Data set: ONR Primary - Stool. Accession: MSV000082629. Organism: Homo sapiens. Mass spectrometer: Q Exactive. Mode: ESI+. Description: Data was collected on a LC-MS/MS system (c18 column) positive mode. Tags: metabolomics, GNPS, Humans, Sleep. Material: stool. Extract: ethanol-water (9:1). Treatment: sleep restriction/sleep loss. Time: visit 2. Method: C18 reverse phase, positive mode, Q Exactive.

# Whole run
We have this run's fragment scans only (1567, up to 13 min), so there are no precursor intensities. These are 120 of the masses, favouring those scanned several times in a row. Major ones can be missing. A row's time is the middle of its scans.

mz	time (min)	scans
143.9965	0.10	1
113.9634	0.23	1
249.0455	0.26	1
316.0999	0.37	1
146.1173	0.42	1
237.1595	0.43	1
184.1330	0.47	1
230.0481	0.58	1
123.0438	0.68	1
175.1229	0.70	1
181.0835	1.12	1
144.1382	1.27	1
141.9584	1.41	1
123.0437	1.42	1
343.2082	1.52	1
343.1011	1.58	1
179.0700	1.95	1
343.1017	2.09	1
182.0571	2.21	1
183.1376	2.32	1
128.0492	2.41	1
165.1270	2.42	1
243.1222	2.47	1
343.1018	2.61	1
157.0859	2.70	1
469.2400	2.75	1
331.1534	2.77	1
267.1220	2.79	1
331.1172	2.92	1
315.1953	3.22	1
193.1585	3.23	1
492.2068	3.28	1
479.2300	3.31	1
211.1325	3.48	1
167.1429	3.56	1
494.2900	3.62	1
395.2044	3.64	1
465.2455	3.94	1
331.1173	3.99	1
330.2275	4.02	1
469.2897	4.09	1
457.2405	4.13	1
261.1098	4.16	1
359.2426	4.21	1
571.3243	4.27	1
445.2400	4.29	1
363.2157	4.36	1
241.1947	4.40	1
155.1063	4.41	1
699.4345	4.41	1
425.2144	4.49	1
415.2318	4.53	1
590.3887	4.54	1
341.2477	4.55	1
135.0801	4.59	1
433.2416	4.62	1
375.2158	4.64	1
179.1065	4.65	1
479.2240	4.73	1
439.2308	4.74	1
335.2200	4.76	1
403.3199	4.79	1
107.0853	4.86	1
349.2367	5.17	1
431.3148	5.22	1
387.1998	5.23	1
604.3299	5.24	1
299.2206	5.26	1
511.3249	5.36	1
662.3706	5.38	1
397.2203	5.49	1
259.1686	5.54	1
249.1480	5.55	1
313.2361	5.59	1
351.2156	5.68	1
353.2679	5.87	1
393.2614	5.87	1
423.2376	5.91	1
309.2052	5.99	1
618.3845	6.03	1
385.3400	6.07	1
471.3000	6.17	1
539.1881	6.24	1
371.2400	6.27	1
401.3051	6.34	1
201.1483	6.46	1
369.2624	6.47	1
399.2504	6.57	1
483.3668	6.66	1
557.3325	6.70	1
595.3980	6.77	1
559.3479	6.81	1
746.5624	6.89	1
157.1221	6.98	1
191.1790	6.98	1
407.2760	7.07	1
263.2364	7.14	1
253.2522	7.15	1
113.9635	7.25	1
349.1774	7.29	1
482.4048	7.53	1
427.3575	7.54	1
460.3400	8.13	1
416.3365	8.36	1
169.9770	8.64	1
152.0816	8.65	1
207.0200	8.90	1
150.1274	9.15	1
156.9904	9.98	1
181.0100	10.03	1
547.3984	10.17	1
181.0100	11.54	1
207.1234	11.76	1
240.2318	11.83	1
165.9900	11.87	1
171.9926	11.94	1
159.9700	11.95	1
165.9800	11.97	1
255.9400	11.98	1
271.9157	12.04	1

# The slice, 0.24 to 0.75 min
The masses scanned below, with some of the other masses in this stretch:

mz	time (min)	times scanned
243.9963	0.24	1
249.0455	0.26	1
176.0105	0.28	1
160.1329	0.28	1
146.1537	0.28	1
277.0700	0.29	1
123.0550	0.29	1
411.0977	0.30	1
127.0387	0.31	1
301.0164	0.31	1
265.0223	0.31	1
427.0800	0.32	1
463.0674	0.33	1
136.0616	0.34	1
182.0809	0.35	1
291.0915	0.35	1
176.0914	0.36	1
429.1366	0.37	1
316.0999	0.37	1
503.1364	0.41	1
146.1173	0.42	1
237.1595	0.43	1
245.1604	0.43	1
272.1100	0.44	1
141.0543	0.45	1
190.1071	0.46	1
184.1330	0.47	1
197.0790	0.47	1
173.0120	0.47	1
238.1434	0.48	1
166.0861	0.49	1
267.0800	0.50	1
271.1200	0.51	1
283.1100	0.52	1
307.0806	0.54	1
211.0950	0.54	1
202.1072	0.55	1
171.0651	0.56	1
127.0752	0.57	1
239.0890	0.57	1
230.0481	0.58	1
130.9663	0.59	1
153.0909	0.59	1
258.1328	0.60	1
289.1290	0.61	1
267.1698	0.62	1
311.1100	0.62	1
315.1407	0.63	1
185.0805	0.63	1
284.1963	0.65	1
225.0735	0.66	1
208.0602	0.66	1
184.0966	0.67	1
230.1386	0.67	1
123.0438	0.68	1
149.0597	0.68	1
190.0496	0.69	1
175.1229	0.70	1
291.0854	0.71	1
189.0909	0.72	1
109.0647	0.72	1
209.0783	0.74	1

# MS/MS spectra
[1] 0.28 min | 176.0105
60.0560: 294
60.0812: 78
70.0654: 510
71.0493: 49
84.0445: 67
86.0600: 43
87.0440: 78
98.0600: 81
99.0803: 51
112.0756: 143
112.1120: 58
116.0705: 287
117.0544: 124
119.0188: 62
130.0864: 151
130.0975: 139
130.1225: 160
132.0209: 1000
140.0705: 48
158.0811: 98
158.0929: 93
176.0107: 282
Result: Best ion formula, uncertain: C7H7KNO2+. Another ion of the same compound would help confirm this.

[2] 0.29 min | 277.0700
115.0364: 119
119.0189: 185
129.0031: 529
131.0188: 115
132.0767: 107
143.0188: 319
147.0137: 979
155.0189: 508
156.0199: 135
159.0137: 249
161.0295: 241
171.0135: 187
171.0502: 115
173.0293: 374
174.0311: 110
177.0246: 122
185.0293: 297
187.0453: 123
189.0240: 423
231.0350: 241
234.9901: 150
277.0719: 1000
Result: Unknown.

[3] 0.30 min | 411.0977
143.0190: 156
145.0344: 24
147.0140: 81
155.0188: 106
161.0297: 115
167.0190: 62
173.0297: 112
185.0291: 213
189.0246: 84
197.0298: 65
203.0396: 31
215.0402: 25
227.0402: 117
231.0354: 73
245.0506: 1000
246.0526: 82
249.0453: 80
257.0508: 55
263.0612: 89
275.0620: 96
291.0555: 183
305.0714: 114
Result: Ranked ion formulas (unconfirmed): C15H24ClN2O7S+, score 0.20.

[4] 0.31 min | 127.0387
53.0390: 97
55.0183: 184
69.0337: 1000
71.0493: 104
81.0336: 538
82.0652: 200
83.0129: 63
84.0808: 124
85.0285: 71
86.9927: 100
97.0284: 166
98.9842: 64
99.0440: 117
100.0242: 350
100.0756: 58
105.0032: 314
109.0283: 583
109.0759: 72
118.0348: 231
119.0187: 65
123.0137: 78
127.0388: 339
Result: Precursor loses H2O to 109.0283, CO to 99.0440, CH2O to 97.0284, CH2O2 to 81.0336. By mass alone: 109.0283 C6H5O2+, 99.0440 C5H7O2+, 97.0284 C5H5O2+, 85.0285 C4H5O2+, 83.0129 C4H3O2+, 81.0336 C5H5O+, 71.0493 C4H7O+, 69.0337 C4H5O+, 55.0183 C3H3O+, 53.0390 C4H5+.

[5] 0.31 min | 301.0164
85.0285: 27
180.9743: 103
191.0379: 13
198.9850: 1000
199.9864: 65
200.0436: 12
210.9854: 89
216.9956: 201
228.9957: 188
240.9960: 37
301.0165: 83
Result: Ranked ion formulas (unconfirmed): C9H10NaO10+, score 0.35.

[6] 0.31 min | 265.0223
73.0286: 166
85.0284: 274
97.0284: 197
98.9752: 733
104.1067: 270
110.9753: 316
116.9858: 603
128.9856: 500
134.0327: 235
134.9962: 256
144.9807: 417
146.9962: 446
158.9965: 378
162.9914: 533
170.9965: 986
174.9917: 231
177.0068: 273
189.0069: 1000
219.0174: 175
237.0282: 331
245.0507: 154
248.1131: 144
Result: Likely calcium adduct ion: CaC7H13O8+. Confidence 0.97.

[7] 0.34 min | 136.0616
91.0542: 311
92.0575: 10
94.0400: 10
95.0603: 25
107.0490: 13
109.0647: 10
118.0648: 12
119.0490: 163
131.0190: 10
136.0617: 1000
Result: Ion formula C5H6N5+; adduct and structure open.

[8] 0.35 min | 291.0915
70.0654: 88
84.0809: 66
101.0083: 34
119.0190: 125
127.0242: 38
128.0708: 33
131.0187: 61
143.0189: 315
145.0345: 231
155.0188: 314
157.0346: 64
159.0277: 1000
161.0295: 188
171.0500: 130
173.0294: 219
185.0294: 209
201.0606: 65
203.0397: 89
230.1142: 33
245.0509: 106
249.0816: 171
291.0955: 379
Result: Best ion formula, uncertain: C8H19O11+. Confidence 0.56.
Annotated peaks: 245.0509 C6H13O10+ loss of C2H6O | 201.0606 C5H13O8+ loss of C3H6O3 | 185.0294 C4H9O8+ | 171.0500 C4H11O7+ | 159.0277 C6H7O5+

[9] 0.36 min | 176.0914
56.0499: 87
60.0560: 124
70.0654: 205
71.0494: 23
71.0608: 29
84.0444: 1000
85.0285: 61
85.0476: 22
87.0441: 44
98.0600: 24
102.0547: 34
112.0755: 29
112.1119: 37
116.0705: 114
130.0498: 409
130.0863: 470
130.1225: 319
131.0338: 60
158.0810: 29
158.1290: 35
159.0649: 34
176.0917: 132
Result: Likely Poly(gamma-ethyl L-glutamate), CCOC(=O)CCC(N)C(=O)O (C7H13NO4, [M+H]+). Confidence 0.73. Class: Carboxylic acids and derivatives.
Annotated peaks: 176.0917 C7H14NO4+ precursor | 131.0338 C5H7O4+ loss of C2H7N | 130.0863 C6H12NO2+ loss of CH2O2 | 130.0498 C5H8NO3+ loss of C2H6O | 116.0705 C5H10NO2+ loss of C2H4O2 | 87.0441 C4H7O2+ (piece *CC(=O)OCC) | 85.0285 C4H5O2+ loss of C3H9NO2 | 84.0444 C4H6NO+ loss of C3H8O3 | 70.0654 C4H8N+ | 56.0499 C3H6N+
Chance of each structure for C7H13NO4 [M+H]+: Poly(gamma-ethyl L-glutamate), CCOC(=O)CCC(N)C(=O)O 0.73 | something else 0.27

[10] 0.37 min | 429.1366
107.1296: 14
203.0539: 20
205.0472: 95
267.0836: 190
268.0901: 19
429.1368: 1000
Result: Likely formula C17H26O11 ([M+Na]+, ion C17H26NaO11+). Confidence 0.74.
Annotated peaks: 429.1368 C17H26NaO11+ precursor | 267.0836 C11H16NaO6+ | 205.0472 C9H10NaO4+

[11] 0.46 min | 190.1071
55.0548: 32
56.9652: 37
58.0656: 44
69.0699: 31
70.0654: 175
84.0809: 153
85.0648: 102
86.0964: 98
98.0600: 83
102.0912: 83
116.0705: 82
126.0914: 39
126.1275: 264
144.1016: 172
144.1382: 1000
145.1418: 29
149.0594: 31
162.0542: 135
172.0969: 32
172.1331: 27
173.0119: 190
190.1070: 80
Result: Ion formula C8H16NO4+; adduct and structure open. Some main peaks are unassigned, so the spectrum may be mixed.

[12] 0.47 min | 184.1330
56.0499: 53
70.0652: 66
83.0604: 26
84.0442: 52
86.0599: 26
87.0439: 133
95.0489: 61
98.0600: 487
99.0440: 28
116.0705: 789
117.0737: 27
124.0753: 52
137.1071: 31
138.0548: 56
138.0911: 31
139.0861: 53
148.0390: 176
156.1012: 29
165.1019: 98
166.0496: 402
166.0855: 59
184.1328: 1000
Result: Likely formula C10H17NO2 ([M+H]+, ion C10H18NO2+). Confidence 0.73.
Annotated peaks: 184.1328 C10H18NO2+ precursor | 124.0753 C7H10NO+ loss of C3H8O | 116.0705 C5H10NO2+ loss of C5H8 | 98.0600 C5H8NO+ loss of C5H10O | 95.0489 C6H7O+ loss of C4H11NO | 87.0439 C4H7O2+ loss of C6H11N | 84.0442 C4H6NO+ | 70.0652 C4H8N+ | 56.0499 C3H6N+

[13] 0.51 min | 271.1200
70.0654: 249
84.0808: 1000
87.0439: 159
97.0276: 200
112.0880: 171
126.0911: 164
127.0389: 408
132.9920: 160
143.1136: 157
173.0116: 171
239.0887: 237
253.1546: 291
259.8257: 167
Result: By mass alone: 126.0911 C7H12NO+, 87.0439 C4H7O2+, 84.0808 C5H10N+, 70.0654 C4H8N+. Commonly read as 84.0808 (lysine or pipecolate immonium), 70.0654 (proline immonium), though other structures fit.

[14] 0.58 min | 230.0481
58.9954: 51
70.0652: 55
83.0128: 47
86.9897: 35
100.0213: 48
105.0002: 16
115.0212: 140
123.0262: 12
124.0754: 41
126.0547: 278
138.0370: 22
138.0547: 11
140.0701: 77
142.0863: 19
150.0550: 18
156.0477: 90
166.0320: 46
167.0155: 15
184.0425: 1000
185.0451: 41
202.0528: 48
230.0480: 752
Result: Likely formula C9H11NO4S ([M+H]+, ion C9H12NO4S+). Confidence 0.77.
Annotated peaks: 230.0480 C9H12NO4S+ precursor | 202.0528 C8H12NO3S+ loss of CO | 184.0425 C8H10NO2S+ loss of CH2O2 | 166.0320 C8H8NOS+ loss of CH2O2 + H2O | 156.0477 C7H10NOS+ loss of C2H2O3 | 140.0701 C7H10NO2+ loss of C2H2O2S | 126.0547 C6H8NO2+ | 124.0754 C7H10NO+ | 115.0212 C5H7OS+ | 100.0213 C4H6NS+ | 83.0128 C4H3O2+ | 70.0652 C4H8N+ | 58.9954 C2H3S+
Chance of each structure for C9H11NO4S [M+H]+: CC1=C(C)C(=O)N(C(CS)C(=O)O)C1=O (in silico) 0.07 | CC1=C(O)C(=O)C2(C)SCC(C(=O)O)N12 0.05 | something else 0.88

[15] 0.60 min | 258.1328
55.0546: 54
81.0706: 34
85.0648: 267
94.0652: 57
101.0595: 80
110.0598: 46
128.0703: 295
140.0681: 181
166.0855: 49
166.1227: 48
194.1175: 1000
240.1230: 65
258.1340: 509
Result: Likely formula C12H19NO5 ([M+H]+, ion C12H20NO5+). Confidence 0.89.
Annotated peaks: 258.1340 C12H20NO5+ precursor | 240.1230 C12H18NO4+ loss of H2O | 194.1175 C11H16NO2+ loss of CH2O2 + H2O | 166.1227 C10H16NO+ loss of C2H4O4 | 166.0855 C9H12NO2+ loss of C3H8O3 | 128.0703 C6H10NO2+ | 110.0598 C6H8NO+ | 101.0595 C5H9O2+ | 94.0652 C6H8N+ | 85.0648 C5H9O+ | 55.0546 C4H7+
Chance of each structure for C12H19NO5 [M+H]+: 1-(oxolan-2-ylmethyl)piperidine-3,4-dicarboxylic acid, O=C(O)C1CCN(CC2CCCO2)CC1C(=O)O 0.13 | 1-(2-hydroxycyclopentyl)piperidine-3,4-dicarboxylic acid, O=C(O)C1CCN(C2CCCC2O)CC1C(=O)O 0.04 | something else 0.83

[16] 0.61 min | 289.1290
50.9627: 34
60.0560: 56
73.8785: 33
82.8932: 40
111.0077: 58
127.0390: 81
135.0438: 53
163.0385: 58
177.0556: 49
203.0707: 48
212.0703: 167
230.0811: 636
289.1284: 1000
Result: Best ion formula, uncertain: C14H17N4O3+. Confidence 0.63.
Annotated peaks: 289.1284 C14H17N4O3+ precursor | 230.0811 C13H12NO3+ loss of CH5N3 | 212.0703 C13H10NO2+ loss of CH7N3O | 203.0707 C12H11O3+ loss of C2H6N4 | 163.0385 C9H7O3+ | 135.0438 C8H7O2+ | 127.0390 C6H7O3+ | 111.0077 C5H3O3+

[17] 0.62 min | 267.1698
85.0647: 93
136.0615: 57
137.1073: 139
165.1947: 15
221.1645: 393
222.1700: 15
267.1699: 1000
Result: Likely formula C14H22N2O3 ([M+H]+, ion C14H23N2O3+). Confidence 0.80.
Annotated peaks: 267.1699 C14H23N2O3+ precursor | 221.1645 C13H21N2O+ loss of CH2O2 | 137.1073 C8H13N2+ | 85.0647 C5H9O+

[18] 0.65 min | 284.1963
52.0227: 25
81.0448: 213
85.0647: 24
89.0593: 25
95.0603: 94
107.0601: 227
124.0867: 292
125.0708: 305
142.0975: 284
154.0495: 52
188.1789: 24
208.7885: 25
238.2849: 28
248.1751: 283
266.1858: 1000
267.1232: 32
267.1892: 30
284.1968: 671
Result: Likely formula C14H25N3O3 ([M+H]+, ion C14H26N3O3+). Confidence 0.99.
Annotated peaks: 284.1968 C14H26N3O3+ precursor | 266.1858 C14H24N3O2+ loss of H2O | 248.1751 C14H22N3O+ loss of 2 H2O | 154.0495 C7H8NO3+ | 142.0975 C6H12N3O+ | 125.0708 C6H9N2O+ | 124.0867 C6H10N3+ | 107.0601 C6H7N2+ | 95.0603 C5H7N2+ | 81.0448 C4H5N2+
Chance of each structure for C14H25N3O3 [M+H]+: CCCCCC(O)CC(=O)NC(CO)Cc1cnc[nH]1 (in silico) 0.07 | CCC(O)CCCCC(=O)NC(CO)Cc1cnc[nH]1 (in silico) 0.03 | O=C(CCCCCCCO)NC(CO)Cc1cnc[nH]1 (in silico) 0.03 | something else 0.87

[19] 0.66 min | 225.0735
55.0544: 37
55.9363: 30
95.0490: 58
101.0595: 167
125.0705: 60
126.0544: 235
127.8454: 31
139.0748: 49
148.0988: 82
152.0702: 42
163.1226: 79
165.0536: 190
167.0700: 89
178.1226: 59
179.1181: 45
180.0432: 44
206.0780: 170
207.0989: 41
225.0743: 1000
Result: Precursor loses C2H4O2 to 165.0536. By mass alone: 152.0702 C8H10NO2+, 101.0595 C5H9O2+, 95.0490 C6H7O+, 55.0544 C4H7+.

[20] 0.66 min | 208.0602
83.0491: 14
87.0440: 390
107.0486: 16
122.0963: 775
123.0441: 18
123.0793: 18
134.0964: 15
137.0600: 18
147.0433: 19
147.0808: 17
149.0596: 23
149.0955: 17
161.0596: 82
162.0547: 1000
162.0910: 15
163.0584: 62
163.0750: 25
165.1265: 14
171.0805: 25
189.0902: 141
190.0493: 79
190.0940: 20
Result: Likely formula C10H9NO4 ([M+H]+, ion C10H10NO4+). Confidence 0.93.
Annotated peaks: 190.0493 C10H8NO3+ loss of H2O | 162.0547 C9H8NO2+ loss of CH2O2 | 87.0440 C4H7O2+
Chance of each structure for C10H9NO4 [M+H]+: 2-(5,6-dihydroxy-1H-indol-3-yl)acetic acid, O=C(O)Cc1c[nH]c2cc(O)c(O)cc12 0.04 | JS-1, O=C(O)C1Cc2cc(O)c(O)cc2C=N1 0.03 | 6,7-dihydro-5H-[1,3]dioxolo[4,5-f]indole-6-carboxylic acid, O=C(O)C1Cc2cc3c(cc2N1)OCO3 0.03 | something else 0.90

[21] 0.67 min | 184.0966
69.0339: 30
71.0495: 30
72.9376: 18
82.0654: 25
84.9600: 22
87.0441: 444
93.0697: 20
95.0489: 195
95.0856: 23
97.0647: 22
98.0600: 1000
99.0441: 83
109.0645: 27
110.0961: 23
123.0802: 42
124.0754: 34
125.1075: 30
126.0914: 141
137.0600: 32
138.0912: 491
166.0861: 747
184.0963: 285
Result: Ion formula C9H14NO3+; adduct and structure open. Confidence 0.99.
Annotated peaks: 184.0963 C9H14NO3+ precursor | 166.0861 C9H12NO2+ loss of H2O | 138.0912 C8H12NO+ loss of CH2O2 | 126.0914 C7H12NO+ loss of C2H2O2 | 123.0802 C8H11O+ loss of CH3NO2 | 99.0441 C5H7O2+ loss of C4H7NO | 98.0600 C5H8NO+ loss of C4H6O2 | 95.0489 C6H7O+ loss of C3H7NO2 | 87.0441 C4H7O2+ loss of C5H7NO
Chance of each structure for C9H13NO3 [M+H]+: 4-(pent-4-ynoylamino)butanoic acid, C#CCCC(=O)NCCCC(=O)O 0.11 | something else 0.89

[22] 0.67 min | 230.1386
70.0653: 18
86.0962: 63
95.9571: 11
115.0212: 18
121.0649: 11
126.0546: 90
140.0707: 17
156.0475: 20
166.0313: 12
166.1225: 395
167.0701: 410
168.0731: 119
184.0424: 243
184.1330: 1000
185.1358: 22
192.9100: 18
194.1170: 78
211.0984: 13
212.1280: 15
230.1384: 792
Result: Likely formula C11H19NO4 ([M+H]+, ion C11H20NO4+). Confidence 0.93. Class: Carboxylic acids and derivatives.
Annotated peaks: 230.1384 C11H20NO4+ precursor | 194.1170 C11H16NO2+ loss of 2 H2O | 184.1330 C10H18NO2+ loss of CH2O2 | 167.0701 C9H11O3+ | 166.1225 C10H16NO+ loss of CH2O2 + H2O | 126.0546 C6H8NO2+ | 86.0962 C5H12N+
Chance of each structure for C11H19NO4 [M+H]+: 1-(5-carboxypentyl)pyrrolidine-2-carboxylic acid, O=C(O)CCCCCN1CCCC1C(=O)O 0.24 | CC(C)CC(C(=O)O)N1CCCC1C(=O)O 0.13 | O=C(O)CCCC(NC1CCCC1)C(=O)O 0.05 | C=CCCCNC(CCCC(=O)O)C(=O)O (in silico) 0.03 | something else 0.55

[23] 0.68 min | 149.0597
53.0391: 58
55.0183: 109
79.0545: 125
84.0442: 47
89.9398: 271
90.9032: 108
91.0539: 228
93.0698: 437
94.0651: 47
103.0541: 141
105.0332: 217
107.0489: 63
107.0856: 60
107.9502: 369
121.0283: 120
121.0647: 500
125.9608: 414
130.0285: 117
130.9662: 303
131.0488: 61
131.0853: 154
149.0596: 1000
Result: Best ion formula, uncertain: C9H9O2+. Confidence 0.58.
Annotated peaks: 149.0596 C9H9O2+ precursor | 131.0488 C9H7O+ loss of H2O | 121.0647 C8H9O+ loss of CO | 121.0283 C7H5O2+ loss of C2H4 | 107.0489 C7H7O+ loss of C2H2O | 105.0332 C7H5O+ loss of C2H4O | 103.0541 C8H7+ loss of CH2O2 | 93.0698 C7H9+ loss of C2O2 | 91.0539 C7H7+ loss of C2H2O2 | 79.0545 C6H7+ loss of C3H2O2 | 55.0183 C3H3O+ loss of C6H6O | 53.0391 C4H5+ loss of C5H4O2

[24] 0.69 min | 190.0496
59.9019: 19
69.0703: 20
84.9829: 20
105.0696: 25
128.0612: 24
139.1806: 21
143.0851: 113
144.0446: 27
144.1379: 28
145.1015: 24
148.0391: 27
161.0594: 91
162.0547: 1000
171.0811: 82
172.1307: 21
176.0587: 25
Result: Comes out with scan 20, and the two masses fit one molecule, C10H9NO4, as [M+H]+ there and [M+H-H2O]+ here. So this ion is probably C10H8NO3+.
Annotated peaks: 162.0547 C9H8NO2+ loss of CO
Chance of each structure for C10H7NO3 [M+H]+: Kynurenic acid, O=C(O)c1cc(=O)c2ccccc2[nH]1 0.19 | 8-hydroxy-2-quinolinecarboxylic acid, O=C(O)c1ccc2cccc(O)c2n1 0.04 | 8-hydroxy-2-methylquinoline-5,6-dione, Cc1ccc2c(n1)C(O)=CC(=O)C2=O 0.03 | something else 0.74

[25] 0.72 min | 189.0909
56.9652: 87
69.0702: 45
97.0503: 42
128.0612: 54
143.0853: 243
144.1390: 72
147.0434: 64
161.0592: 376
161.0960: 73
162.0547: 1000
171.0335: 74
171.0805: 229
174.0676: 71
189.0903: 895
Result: Best ion formula, uncertain: C12H13O2+.

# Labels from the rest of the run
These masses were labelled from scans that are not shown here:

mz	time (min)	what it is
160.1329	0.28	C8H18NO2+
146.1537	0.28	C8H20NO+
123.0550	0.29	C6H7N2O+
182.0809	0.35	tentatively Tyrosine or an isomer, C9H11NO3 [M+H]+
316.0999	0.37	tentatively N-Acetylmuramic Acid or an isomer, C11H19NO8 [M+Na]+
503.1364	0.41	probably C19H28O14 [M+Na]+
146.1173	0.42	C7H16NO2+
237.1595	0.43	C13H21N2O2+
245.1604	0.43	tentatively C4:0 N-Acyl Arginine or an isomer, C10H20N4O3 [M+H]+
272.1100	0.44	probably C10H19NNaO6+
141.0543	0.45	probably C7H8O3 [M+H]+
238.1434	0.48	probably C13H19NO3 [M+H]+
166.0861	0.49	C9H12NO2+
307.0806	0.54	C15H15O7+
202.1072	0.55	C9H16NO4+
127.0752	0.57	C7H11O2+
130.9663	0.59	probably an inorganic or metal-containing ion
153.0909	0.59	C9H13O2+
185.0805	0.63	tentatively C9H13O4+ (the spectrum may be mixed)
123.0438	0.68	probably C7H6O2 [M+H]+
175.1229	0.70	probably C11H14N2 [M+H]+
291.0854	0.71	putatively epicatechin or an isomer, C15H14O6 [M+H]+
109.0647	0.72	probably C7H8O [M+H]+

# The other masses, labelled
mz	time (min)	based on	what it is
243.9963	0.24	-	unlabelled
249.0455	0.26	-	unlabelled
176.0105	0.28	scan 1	tentatively C7H7KNO2+
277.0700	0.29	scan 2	unlabelled
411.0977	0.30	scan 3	unlabelled
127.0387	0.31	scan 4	unlabelled
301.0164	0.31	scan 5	unlabelled
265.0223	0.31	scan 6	probably a calcium adduct ion
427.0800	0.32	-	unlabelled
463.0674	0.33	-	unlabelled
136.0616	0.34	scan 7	probably C5H6N5+
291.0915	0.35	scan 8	tentatively C8H19O11+
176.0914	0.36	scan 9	likely Poly(gamma-ethyl L-glutamate), C7H13NO4 [M+H]+
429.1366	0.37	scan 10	probably C17H26O11 [M+Na]+
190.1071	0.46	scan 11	probably C8H16NO4+ (the spectrum may be mixed)
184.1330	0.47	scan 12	probably C10H17NO2 [M+H]+
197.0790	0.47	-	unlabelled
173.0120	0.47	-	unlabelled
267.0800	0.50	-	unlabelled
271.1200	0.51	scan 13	unlabelled
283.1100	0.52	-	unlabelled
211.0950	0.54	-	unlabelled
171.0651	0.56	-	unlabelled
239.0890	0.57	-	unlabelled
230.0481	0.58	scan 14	probably C9H11NO4S [M+H]+
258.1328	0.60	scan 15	probably C12H19NO5 [M+H]+
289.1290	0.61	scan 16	tentatively C14H17N4O3+
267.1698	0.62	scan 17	probably C14H22N2O3 [M+H]+
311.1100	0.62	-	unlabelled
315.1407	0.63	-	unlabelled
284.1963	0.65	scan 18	probably C14H25N3O3 [M+H]+
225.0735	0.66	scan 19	unlabelled
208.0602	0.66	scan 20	probably C10H9NO4 [M+H]+
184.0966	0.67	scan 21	C9H14NO3+
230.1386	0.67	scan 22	probably C11H19NO4 [M+H]+
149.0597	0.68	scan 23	tentatively C9H9O2+
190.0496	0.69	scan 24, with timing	probably [M+H-H2O]+ of the molecule that gives 208.0602 (C10H9NO4)
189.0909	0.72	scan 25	tentatively C12H13O2+
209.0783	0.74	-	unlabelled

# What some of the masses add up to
- At 0.66 min, 2 masses probably come from one molecule, C10H9NO4: 208.0602 [M+H]+ and 190.0496 [M+H-H2O]+.